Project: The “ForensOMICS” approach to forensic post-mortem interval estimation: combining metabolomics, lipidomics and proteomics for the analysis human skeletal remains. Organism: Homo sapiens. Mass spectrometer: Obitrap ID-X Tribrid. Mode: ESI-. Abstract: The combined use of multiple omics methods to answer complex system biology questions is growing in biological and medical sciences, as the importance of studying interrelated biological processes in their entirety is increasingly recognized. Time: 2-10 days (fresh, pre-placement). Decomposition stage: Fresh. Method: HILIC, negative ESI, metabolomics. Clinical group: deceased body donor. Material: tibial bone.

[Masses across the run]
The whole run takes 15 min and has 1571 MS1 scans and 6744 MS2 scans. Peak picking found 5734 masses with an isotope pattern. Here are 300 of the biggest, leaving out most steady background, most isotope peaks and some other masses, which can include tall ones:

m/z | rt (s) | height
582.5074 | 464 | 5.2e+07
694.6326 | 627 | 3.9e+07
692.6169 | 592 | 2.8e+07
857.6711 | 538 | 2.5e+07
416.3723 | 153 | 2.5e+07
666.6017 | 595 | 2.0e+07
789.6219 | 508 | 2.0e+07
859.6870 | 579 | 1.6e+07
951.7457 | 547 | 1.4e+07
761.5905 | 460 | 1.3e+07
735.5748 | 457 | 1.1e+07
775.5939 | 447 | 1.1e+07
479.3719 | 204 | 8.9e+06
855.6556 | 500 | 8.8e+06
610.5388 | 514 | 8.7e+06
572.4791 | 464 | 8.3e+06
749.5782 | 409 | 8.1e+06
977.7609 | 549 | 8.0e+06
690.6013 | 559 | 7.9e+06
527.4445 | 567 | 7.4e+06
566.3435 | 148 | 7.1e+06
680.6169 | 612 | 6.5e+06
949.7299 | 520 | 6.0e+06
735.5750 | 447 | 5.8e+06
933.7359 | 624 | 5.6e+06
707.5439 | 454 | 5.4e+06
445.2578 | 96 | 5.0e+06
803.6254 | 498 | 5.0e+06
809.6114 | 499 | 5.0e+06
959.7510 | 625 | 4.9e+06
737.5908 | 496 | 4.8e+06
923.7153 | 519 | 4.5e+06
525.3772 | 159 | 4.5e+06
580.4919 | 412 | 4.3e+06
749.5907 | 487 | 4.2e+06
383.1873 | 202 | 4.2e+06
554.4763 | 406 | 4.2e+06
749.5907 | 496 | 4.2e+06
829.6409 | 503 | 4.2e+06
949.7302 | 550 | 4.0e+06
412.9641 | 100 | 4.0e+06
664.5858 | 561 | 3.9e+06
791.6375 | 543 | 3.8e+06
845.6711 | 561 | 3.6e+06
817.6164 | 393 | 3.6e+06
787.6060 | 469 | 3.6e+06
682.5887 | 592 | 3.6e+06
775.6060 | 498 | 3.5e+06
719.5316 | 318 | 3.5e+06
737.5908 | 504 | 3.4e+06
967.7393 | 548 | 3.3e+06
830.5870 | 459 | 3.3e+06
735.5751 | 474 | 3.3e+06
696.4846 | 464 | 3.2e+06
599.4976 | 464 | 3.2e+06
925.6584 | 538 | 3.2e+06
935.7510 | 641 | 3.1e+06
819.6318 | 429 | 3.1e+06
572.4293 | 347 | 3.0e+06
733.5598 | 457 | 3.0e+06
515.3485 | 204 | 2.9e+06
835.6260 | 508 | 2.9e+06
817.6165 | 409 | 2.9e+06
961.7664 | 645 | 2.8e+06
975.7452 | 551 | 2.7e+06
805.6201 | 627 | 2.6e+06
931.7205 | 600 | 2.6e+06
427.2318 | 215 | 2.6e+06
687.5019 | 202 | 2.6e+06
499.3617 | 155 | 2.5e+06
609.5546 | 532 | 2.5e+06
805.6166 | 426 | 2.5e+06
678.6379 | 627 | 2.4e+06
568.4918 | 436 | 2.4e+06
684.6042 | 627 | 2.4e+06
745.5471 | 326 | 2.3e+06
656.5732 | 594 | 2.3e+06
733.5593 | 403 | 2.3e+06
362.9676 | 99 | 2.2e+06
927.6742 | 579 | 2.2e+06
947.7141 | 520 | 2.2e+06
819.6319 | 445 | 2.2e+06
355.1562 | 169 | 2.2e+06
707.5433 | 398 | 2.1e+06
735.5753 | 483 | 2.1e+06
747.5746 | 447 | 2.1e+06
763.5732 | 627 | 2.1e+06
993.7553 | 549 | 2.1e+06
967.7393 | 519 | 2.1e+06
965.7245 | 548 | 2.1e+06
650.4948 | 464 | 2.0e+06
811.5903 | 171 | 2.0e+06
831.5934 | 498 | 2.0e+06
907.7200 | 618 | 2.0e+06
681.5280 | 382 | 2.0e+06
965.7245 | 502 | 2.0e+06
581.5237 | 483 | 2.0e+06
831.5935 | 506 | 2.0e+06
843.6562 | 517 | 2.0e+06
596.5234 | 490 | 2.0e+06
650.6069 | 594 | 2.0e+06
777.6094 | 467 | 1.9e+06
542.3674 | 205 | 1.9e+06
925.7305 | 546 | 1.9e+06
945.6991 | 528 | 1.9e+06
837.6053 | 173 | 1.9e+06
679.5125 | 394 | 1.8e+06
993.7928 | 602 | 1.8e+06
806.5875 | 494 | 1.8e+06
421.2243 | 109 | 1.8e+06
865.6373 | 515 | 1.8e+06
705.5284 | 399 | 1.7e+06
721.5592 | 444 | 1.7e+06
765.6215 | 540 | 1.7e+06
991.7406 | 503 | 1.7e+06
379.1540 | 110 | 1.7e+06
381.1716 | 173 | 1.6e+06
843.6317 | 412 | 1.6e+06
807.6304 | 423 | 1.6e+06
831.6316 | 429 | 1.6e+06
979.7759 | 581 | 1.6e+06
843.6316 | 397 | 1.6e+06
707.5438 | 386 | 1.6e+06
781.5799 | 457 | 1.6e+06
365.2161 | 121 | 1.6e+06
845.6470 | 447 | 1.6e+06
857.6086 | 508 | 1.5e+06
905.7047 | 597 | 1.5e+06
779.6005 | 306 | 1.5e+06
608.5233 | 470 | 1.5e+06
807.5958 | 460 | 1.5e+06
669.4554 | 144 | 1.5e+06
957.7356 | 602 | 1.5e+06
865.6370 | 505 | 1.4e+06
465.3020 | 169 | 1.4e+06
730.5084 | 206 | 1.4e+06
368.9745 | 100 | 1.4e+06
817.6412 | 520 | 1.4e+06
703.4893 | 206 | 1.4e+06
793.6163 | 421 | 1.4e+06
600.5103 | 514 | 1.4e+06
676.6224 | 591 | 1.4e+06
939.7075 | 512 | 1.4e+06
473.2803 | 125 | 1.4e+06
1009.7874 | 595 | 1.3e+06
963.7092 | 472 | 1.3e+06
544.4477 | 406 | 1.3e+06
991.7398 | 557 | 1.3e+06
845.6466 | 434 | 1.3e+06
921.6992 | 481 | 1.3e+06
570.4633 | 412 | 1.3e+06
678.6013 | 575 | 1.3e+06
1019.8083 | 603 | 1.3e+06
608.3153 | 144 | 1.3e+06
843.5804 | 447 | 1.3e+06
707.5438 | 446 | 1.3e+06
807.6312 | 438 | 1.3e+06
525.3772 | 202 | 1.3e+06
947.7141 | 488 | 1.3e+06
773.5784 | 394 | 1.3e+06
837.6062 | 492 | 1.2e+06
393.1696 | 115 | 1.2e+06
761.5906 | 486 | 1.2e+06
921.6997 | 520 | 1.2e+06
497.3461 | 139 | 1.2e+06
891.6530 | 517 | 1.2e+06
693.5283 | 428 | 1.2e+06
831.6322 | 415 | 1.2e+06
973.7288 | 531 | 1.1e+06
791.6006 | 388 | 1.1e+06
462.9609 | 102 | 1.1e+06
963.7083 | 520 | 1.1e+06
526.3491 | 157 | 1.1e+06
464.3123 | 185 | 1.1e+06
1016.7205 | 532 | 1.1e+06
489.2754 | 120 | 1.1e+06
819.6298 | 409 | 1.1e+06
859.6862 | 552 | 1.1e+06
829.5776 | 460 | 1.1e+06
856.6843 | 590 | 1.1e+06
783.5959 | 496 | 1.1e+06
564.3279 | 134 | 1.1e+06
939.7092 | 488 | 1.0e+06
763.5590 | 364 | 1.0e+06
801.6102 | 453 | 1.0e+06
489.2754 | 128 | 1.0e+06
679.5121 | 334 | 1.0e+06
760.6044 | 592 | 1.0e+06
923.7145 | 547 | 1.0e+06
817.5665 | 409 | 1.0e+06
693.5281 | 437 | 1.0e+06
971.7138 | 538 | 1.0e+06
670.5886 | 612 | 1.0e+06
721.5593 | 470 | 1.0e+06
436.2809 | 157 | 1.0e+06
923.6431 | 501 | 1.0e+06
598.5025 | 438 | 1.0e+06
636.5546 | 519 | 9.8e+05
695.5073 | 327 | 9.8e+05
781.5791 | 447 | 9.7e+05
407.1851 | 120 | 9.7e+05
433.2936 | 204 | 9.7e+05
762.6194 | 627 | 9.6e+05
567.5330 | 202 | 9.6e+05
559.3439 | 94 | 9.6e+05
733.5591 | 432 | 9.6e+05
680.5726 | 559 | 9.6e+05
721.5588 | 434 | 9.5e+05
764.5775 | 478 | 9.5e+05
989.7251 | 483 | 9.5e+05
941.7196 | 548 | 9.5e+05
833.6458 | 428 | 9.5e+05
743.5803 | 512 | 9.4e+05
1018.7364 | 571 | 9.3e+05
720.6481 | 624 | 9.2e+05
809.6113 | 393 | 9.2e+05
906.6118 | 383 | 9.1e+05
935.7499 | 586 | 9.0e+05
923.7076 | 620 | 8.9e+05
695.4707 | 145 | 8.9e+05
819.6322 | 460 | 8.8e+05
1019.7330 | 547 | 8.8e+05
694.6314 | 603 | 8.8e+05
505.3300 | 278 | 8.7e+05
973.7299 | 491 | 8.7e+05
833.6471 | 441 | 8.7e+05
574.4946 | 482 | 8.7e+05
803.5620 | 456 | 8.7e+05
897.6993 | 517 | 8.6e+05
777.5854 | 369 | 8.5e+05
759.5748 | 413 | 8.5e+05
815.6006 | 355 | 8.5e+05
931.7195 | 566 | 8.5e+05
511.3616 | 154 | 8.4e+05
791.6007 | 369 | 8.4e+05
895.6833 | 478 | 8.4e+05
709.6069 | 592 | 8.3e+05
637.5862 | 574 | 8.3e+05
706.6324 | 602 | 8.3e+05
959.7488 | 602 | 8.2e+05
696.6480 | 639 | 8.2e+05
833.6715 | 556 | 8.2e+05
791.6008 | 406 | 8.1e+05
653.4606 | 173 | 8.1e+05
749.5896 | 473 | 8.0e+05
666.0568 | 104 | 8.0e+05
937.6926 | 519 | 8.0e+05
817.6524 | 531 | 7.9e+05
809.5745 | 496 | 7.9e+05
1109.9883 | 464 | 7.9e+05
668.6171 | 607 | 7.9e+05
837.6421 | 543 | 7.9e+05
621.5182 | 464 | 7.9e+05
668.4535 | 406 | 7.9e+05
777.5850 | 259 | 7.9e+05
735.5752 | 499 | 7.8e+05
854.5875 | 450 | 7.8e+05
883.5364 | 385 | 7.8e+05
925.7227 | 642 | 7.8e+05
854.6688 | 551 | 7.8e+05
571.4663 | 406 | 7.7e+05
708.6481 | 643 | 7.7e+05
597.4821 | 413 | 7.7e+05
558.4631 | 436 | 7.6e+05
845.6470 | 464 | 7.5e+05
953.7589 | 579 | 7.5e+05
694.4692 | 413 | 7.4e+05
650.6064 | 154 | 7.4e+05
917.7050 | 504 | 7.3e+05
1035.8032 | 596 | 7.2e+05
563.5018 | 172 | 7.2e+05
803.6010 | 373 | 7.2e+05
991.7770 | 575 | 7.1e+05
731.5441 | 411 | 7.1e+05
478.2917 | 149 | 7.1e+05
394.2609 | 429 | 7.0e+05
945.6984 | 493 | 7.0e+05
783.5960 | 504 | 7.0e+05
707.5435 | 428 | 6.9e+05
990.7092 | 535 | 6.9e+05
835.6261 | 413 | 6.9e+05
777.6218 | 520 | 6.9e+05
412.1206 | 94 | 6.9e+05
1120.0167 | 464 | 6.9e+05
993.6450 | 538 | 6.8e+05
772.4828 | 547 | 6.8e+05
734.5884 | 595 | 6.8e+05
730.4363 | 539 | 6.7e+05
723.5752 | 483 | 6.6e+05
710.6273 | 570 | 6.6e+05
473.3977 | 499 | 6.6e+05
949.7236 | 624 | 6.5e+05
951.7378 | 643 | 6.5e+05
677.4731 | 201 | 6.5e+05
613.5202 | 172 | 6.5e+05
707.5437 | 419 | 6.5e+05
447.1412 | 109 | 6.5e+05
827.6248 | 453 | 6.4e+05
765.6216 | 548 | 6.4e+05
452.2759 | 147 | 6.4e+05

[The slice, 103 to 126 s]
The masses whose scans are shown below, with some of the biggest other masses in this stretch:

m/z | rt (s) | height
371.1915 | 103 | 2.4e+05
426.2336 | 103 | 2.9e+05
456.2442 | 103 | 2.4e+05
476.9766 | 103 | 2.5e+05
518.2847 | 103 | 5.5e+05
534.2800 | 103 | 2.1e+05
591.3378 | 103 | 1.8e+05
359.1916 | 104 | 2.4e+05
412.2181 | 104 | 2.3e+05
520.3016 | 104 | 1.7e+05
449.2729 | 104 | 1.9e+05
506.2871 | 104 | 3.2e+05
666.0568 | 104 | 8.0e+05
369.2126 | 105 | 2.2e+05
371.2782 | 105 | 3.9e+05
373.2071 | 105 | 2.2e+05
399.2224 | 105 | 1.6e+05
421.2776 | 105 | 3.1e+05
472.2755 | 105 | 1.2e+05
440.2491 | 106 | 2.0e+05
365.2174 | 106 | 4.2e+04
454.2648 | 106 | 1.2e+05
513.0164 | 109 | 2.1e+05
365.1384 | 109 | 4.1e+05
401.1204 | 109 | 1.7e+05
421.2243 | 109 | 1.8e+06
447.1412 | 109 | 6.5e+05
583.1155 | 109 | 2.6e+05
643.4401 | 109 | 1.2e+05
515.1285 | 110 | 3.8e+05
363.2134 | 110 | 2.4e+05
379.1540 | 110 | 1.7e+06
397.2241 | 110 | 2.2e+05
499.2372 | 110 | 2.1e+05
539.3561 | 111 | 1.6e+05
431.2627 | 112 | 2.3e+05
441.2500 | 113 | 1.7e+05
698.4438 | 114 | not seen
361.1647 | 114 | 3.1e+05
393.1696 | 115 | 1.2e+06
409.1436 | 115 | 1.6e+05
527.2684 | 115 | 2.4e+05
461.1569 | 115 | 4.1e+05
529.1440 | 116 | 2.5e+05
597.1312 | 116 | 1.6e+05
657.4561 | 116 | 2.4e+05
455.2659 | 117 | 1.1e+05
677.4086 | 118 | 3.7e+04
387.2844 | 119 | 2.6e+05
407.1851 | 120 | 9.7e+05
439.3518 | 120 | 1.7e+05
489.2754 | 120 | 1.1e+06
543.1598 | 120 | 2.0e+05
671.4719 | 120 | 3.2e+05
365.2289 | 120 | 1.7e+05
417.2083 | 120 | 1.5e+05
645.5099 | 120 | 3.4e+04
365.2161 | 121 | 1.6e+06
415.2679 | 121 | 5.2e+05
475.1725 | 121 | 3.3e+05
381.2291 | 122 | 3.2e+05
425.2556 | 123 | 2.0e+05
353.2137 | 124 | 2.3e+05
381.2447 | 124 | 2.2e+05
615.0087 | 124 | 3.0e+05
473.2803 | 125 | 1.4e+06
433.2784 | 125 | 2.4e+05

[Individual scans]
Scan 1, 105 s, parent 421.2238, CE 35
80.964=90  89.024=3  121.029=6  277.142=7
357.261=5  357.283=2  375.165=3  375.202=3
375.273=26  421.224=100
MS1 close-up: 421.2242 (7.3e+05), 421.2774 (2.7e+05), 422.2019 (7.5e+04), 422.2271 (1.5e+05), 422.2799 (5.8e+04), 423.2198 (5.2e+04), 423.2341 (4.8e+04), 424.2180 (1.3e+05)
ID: Likely formula C20H38O7S ([M-H]-, ion C20H37O7S-).
Peaks:
  80.964 HO3S-
  121.029 C7H5O2-
  357.261 C20H37O5- (loss of O2S)
  421.224 precursor
Ranked candidates for C20H38O7S [M-H]-:
  Docusate, CCCCC(CC)COC(=O)CC(C(=O)OCC(CC)CCCC)S(=O)(=O)O 26%
  1,4-dioctoxy-1,4-dioxobutane-2-sulfonic acid, CCCCCCCCOC(=O)CC(C(=O)OCCCCCCCC)S(=O)(=O)O 10%
  2,3-bis(2-ethylhexyl)-2-sulfobutanedioic acid, CCCCC(CC)CC(C(=O)O)C(CC(CC)CCCC)(C(=O)O)S(=O)(=O)O 8%
  none of these 56%

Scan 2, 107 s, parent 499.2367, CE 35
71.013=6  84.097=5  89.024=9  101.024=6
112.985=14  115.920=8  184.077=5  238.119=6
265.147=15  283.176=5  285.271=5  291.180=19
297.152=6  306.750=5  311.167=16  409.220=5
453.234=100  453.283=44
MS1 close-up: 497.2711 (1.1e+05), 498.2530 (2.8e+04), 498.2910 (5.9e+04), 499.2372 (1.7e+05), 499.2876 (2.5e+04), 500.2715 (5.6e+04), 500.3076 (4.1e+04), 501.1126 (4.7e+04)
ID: Ion formula C21H39O13-; adduct and structure open.
Peaks:
  71.013 C3H3O2-
  89.024 C3H5O3-
  101.024 C4H5O3-
  283.176 C12H27O7-
  291.180 C14H27O6-
  297.152 C12H25O8-
  311.167 C13H27O8- (loss of C8H12O5)
  453.234 C20H37O11- (loss of CH2O2)

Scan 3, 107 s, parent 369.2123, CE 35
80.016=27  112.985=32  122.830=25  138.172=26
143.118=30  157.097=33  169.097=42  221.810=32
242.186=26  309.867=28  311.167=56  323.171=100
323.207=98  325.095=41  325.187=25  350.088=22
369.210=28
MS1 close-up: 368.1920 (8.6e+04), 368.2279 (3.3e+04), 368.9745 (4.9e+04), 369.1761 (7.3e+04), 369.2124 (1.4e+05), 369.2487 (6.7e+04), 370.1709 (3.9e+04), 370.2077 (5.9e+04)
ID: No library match. No confident formula. Neutral losses: CH2O2 to 323.207, C2H6O to 323.171. The spectrum may be mixed.

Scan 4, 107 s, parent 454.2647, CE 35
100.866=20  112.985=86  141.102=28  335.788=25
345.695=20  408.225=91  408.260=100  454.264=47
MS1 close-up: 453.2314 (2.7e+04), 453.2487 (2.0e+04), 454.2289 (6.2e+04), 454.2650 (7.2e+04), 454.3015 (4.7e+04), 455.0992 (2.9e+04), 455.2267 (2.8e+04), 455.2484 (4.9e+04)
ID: Ion formula probably C21H36N5O6-. Another ion of the same compound would help confirm this. The spectrum may be mixed.
Peaks:
  141.102 C7H13N2O-
  408.225 C19H30N5O5- (loss of C2H6O)
  408.260 C20H34N5O4- (loss of CH2O2)
  454.264 precursor

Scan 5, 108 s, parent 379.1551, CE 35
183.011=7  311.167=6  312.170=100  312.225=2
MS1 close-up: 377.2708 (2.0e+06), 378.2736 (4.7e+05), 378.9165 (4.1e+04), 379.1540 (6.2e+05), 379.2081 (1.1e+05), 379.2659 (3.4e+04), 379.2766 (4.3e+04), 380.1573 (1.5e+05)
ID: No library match. Ranked ion formulas (unconfirmed): C20H27O5S-, score 0.09.

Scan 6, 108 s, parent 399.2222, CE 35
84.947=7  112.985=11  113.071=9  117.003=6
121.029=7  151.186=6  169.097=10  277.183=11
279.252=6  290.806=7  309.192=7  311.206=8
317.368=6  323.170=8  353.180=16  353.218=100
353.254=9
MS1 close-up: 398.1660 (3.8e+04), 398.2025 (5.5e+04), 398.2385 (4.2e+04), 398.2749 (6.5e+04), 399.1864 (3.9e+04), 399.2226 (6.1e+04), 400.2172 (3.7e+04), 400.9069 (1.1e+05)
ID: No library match. No confident formula. Neutral losses: CH2O2 to 353.218. The spectrum may be mixed.

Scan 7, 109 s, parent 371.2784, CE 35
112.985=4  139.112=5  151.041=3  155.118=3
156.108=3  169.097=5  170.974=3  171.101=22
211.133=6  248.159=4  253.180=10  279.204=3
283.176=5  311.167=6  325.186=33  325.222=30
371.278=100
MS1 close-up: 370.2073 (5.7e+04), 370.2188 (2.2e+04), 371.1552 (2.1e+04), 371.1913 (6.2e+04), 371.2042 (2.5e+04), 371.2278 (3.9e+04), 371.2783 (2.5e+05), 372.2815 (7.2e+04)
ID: Ion formula C21H39O5-; adduct and structure open. A better scan would help confirm this.

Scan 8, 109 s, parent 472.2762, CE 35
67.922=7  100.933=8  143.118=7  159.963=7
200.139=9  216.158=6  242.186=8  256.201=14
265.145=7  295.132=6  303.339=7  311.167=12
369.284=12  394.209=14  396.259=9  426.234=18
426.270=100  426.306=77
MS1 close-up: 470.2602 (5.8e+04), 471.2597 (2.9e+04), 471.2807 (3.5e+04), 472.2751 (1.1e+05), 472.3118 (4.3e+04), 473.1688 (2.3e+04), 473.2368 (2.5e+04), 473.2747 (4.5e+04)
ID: Ion formula C21H38N5O7-; adduct and structure open. A better scan would help confirm this.
Peaks:
  143.118 C7H15N2O-
  200.139 C9H18N3O2-
  242.186 C12H24N3O2-
  256.201 C13H26N3O2-
  265.145 C15H21O4-
  369.284 C19H37N4O3- (loss of C2HNO4)
  394.209 C18H28N5O5-
  396.259 C19H34N5O4- (loss of C2H4O3)
  426.234 C19H32N5O6- (loss of C2H6O)
  426.270 C20H36N5O5- (loss of CH2O2)

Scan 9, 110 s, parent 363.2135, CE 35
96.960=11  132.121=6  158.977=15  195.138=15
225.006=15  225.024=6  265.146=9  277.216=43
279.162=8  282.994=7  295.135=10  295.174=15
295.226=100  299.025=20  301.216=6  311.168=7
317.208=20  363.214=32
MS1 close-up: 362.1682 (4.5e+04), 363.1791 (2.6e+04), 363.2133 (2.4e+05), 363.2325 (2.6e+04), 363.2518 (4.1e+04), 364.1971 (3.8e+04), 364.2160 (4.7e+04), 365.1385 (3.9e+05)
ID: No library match. No confident formula. Neutral losses: CH2O2 to 317.208.

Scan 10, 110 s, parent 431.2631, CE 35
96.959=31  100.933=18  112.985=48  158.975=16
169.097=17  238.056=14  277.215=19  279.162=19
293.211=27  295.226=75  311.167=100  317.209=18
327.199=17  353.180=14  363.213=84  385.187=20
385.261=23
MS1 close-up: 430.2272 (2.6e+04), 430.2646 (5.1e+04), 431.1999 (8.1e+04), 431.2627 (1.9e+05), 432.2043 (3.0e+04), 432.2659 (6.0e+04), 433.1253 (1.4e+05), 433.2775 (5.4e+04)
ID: Ion formula probably C22H39O8-. Another ion of the same compound would help confirm this. Some main peaks are unassigned, so the spectrum may be mixed.

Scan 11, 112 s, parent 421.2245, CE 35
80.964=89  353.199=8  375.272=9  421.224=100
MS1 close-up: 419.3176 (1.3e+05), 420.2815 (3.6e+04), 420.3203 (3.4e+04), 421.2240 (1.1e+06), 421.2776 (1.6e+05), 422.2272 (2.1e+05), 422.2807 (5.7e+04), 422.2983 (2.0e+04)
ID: Likely formula C20H38O7S ([M-H]-, ion C20H37O7S-).
Peaks:
  80.964 HO3S-
  421.224 precursor
Ranked candidates for C20H38O7S [M-H]-:
  Docusate, CCCCC(CC)COC(=O)CC(C(=O)OCC(CC)CCCC)S(=O)(=O)O 26%
  1,4-dioctoxy-1,4-dioxobutane-2-sulfonic acid, CCCCCCCCOC(=O)CC(C(=O)OCCCCCCCC)S(=O)(=O)O 10%
  2,3-bis(2-ethylhexyl)-2-sulfobutanedioic acid, CCCCC(CC)CC(C(=O)O)C(CC(CC)CCCC)(C(=O)O)S(=O)(=O)O 8%
  none of these 56%

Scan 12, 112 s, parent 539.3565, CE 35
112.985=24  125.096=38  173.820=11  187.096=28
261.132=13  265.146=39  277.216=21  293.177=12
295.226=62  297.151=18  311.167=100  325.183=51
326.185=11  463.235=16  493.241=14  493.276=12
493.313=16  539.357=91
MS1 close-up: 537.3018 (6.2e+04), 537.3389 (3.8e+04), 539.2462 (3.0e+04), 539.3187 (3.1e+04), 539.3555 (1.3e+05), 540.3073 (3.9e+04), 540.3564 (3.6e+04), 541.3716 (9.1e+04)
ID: Ion formula probably C30H51O8-.
Peaks:
  125.096 C8H13O-
  187.096 C9H15O4-
  261.132 C12H21O6-
  277.216 C18H29O2-
  293.177 C17H25O4-
  295.226 C18H31O3-
  311.167 C13H27O8-
  325.183 C14H29O8-
  493.313 C28H45O7- (loss of C2H6O)
  539.357 precursor

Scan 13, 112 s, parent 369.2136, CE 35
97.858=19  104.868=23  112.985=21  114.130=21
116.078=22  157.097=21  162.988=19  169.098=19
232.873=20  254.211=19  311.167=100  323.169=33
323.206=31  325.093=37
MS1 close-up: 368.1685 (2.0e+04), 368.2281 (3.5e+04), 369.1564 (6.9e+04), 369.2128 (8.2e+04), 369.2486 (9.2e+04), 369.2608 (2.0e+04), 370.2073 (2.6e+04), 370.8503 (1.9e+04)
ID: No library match. No confident formula. Neutral losses: CH2O2 to 323.206, C2H6O to 323.169. The spectrum may be mixed.

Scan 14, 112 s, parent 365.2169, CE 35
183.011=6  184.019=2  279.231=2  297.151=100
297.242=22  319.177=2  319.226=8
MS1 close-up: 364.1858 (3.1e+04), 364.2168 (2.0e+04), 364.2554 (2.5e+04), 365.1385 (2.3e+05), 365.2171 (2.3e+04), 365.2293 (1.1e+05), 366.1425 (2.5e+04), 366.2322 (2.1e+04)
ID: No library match. Ranked ion formulas (unconfirmed): C21H33O3S-, score 0.36. Neutral losses: C5H8 to 297.151. The spectrum may be mixed.

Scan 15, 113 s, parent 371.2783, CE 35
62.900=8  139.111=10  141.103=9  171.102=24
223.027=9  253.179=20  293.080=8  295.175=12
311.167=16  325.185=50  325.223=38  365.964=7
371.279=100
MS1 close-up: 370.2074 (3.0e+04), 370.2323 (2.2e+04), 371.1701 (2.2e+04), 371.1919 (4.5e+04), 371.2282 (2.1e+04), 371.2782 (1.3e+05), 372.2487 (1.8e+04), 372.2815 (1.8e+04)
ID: Ion formula probably C21H39O5-. A better scan would help confirm this.

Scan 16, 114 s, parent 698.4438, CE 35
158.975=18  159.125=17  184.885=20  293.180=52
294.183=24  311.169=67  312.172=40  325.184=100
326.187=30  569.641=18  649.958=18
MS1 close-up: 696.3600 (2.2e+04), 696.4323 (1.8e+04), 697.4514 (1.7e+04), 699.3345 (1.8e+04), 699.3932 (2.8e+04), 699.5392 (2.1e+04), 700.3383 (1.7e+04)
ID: Likely formula C32H59N7O7 ([M+HCOO]-, ion C33H60N7O9-). Likely class: Carboxylic acids and derivatives. A better scan would help confirm this.
Peaks:
  159.125 C6H15N4O-
  293.180 C11H25N4O5-

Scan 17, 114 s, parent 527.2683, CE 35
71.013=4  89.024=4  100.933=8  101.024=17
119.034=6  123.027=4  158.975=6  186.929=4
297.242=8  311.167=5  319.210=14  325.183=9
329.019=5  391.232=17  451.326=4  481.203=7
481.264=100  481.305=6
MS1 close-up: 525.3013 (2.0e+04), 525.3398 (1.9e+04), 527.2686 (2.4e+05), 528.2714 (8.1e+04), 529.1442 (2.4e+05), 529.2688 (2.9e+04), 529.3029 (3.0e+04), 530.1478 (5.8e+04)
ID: Ion formula C23H43O13-; adduct and structure open.
Peaks:
  71.013 C3H3O2-
  89.024 C3H5O3-
  101.024 C4H5O3-
  119.034 C4H7O4-
  297.242 C18H33O3-
  319.210 C16H31O6-
  325.183 C14H29O8-
  391.232 C19H35O8- (loss of C4H8O5)
  481.264 C22H41O11- (loss of CH2O2)

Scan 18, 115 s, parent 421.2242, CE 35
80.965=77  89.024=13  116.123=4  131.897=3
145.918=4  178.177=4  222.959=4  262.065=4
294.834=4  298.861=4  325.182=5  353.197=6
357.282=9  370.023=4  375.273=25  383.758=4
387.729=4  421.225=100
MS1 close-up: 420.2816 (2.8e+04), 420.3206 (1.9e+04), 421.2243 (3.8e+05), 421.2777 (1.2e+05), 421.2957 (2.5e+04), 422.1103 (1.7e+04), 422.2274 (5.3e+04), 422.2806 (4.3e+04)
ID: Likely Docusate, CCCCC(CC)COC(=O)CC(C(=O)OCC(CC)CCCC)S(=O)(=O)O or a close isomer (C20H38O7S, [M-H]-). Likely class: Fatty Acyls. A better scan would help confirm this.
Peaks:
  80.965 HO3S-
  89.024 C3H5O3-
  325.182 C18H29O3S-
  421.225 precursor
Ranked candidates for C20H38O7S [M-H]-:
  Docusate, CCCCC(CC)COC(=O)CC(C(=O)OCC(CC)CCCC)S(=O)(=O)O 46%
  1,4-dioctoxy-1,4-dioxobutane-2-sulfonic acid, CCCCCCCCOC(=O)CC(C(=O)OCCCCCCCC)S(=O)(=O)O 9%
  CC(COC(=O)CC(C(=O)OCC(C)CC(C)(C)C)S(=O)(=O)O)CC(C)(C)C 6%
  1,4-di(octan-3-yloxy)-1,4-dioxobutane-2-sulfonic acid, CCCCCC(CC)OC(=O)CC(C(=O)OC(CC)CCCCC)S(=O)(=O)O 4%
  2,3-bis(2-ethylhexyl)-2-sulfobutanedioic acid, CCCCC(CC)CC(C(=O)O)C(CC(CC)CCCC)(C(=O)O)S(=O)(=O)O 3%
  none of these 32%

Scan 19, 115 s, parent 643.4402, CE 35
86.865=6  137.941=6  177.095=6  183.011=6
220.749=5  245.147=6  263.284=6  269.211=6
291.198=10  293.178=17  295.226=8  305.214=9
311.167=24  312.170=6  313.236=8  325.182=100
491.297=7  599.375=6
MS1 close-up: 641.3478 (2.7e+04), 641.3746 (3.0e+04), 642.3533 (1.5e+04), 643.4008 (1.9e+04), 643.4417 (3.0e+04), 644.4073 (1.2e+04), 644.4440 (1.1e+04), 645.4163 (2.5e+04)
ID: Ion formula probably C36H64ClO7-. Another ion of the same compound would help confirm this.
Peaks:
  269.211 C16H29O3-
  295.226 C18H31O3-
  305.214 C19H29O3-
  311.167 C20H23O3-
  313.236 C18H33O4-
  325.182 C21H25O3-
  599.375 C33H56ClO7- (loss of C3H8)

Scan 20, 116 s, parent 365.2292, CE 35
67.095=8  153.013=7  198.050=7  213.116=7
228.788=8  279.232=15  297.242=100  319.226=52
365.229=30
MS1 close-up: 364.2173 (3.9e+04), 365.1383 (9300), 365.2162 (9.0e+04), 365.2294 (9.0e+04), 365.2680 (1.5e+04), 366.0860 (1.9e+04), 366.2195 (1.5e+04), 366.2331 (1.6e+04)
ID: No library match. Ranked ion formulas (unconfirmed): C21H33O5-, score 0.18. The spectrum may be mixed.

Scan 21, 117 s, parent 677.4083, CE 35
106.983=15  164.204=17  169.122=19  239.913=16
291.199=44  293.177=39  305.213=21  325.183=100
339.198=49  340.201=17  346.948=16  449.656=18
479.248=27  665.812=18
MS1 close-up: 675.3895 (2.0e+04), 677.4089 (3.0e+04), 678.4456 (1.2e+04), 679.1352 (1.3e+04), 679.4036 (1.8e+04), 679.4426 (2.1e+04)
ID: Ion formula C34H61O13-; adduct and structure open. Likely class: Fatty Acyls. A better scan would help confirm this.
Peaks:
  169.122 C10H17O2-
  293.177 C17H25O4-
  305.213 C19H29O3-
  479.248 C22H39O11- (loss of C12H22O2)

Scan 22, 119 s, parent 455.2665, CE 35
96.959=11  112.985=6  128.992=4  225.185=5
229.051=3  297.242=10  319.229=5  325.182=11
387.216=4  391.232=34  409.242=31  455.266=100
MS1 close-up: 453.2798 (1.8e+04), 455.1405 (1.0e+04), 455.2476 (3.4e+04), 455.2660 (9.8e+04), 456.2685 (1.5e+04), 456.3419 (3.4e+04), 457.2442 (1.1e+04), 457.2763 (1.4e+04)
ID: Ion formula probably C28H40O3P-. Another ion of the same compound would help confirm this.

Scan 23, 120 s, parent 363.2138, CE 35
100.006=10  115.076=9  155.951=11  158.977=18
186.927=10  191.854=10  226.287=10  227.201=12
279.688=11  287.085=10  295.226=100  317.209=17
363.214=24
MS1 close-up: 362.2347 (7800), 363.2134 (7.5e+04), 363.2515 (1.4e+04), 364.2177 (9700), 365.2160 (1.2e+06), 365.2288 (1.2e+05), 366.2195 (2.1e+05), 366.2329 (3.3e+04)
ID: Appears at about the same time as scan 10, whose fragments include this mass, so it may be a piece broken off in the ion source. From this scan alone: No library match. Ranked ion formulas (unconfirmed): C21H31O5-, score 0.19. Neutral losses: CH2O2 to 317.209.

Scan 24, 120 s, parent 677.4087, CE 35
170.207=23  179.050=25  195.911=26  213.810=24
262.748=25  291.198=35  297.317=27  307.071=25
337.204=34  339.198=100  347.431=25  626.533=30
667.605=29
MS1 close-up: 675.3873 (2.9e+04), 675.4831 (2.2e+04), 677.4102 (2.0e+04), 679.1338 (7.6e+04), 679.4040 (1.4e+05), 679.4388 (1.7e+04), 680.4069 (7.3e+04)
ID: Likely formula C34H62O13 ([M-H]-, ion C34H61O13-). Likely class: Fatty Acyls. A better scan would help confirm this.
Peaks:
  179.050 C13H7O-
  291.198 C18H27O3-
  297.317 C20H41O-
  337.204 C19H29O5-
Ranked candidates for C34H62O13 [M-H]-:
  CCCCCCCCCC(CC(=O)O)OC(=O)CC(CCCCCCC)OC1OC(C)C(O)C(O)C1OC1OC(C)C(O)C(O)C1O 19%
  CCCCCCCCCC(CC(=O)OC(CCCCCCC)CC(=O)O)OC1OC(C)C(O)C(O)C1OC1OC(C)C(O)C(O)C1O 4%
  none of these 77%

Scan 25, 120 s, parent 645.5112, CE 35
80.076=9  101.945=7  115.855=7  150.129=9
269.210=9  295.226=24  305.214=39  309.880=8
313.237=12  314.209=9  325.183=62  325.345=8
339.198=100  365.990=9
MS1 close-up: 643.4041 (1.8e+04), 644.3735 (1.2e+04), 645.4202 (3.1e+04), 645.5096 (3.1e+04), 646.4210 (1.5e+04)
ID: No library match. Ranked ion formulas (unconfirmed): C40H69O6-, score 0.57. Top candidate: [M-H]- of C40H70O6. Under C40H69O6-: fragment formulas: 339.198 C22H27O3-, 325.345 C22H45O-, 325.183 C21H25O3-, 313.237 C18H33O4-, 305.214 C19H29O3-, 295.226 C18H31O3-, 269.210 C16H29O3-.

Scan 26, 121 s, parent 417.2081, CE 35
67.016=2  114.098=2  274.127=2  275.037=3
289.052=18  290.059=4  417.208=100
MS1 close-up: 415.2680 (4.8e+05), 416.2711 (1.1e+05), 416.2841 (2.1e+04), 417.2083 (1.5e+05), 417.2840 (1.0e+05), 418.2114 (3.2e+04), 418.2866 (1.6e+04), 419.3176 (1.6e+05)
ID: Ion formula probably C24H33O4S-. Likely class: Benzene and substituted derivatives.
Peaks:
  275.037 C14H11O4S- (loss of C10H22)
  289.052 C15H13O4S- (loss of C9H20)
  417.208 precursor

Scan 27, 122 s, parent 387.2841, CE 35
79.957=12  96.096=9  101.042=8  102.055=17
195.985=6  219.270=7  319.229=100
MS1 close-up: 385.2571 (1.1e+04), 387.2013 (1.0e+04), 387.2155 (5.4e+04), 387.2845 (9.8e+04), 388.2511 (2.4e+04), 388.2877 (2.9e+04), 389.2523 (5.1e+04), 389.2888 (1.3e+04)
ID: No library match. Ranked ion formulas (unconfirmed): C20H39N2O5-, score 0.08.

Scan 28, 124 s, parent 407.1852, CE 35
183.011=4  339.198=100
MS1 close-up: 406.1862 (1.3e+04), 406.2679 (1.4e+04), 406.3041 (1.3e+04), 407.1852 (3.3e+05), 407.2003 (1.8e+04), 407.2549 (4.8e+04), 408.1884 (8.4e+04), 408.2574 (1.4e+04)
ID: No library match. Ranked ion formulas (unconfirmed): C17H31N2O7S-, score 0.08.

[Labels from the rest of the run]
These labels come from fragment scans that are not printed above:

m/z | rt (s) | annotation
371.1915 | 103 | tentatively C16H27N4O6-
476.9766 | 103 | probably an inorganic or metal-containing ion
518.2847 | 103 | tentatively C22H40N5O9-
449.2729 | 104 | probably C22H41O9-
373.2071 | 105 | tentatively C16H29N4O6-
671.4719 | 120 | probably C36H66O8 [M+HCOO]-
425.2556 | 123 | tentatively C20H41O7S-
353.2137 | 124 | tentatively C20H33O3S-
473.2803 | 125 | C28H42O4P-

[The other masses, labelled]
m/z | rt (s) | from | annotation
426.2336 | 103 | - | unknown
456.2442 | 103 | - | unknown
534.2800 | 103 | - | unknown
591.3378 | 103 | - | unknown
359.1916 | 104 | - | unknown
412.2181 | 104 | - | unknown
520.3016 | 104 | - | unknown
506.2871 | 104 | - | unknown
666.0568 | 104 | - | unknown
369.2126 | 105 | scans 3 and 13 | unknown
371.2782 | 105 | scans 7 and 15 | probably C21H39O5-
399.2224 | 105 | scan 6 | unknown
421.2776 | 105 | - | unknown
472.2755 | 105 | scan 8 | probably C21H38N5O7-
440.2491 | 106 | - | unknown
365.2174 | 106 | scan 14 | unknown
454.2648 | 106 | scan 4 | tentatively C21H36N5O6- (the spectrum may be mixed)
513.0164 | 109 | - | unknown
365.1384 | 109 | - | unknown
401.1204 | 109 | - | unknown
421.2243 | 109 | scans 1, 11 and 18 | likely Docusate or an isomer, C20H38O7S [M-H]-, usually a lab contaminant
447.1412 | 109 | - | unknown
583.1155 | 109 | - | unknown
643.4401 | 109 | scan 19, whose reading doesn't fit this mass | unknown
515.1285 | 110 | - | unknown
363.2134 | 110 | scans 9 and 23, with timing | probably an in-source fragment of the molecule that gives 431.2627 (tentatively C22H39O8-)
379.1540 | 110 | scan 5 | unknown
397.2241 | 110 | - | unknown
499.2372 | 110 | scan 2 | C21H39O13-
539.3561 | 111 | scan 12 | tentatively C30H51O8-
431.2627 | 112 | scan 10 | tentatively C22H39O8- (the spectrum may be mixed)
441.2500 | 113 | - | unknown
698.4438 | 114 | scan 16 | probably C32H59N7O7 [M+HCOO]- (not in the survey scan, so doubtful)
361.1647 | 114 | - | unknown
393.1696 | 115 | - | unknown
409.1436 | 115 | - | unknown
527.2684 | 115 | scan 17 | C23H43O13-
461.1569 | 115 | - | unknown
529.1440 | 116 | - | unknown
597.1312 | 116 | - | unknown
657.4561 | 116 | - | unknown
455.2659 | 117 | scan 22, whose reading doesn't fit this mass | unknown
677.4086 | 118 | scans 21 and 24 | probably C34H62O13 [M-H]-
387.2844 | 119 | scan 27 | unknown
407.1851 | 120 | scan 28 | unknown
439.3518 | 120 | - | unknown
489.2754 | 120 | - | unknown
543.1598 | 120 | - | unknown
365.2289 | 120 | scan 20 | unknown
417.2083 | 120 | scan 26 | tentatively C24H33O4S-
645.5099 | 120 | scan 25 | unknown
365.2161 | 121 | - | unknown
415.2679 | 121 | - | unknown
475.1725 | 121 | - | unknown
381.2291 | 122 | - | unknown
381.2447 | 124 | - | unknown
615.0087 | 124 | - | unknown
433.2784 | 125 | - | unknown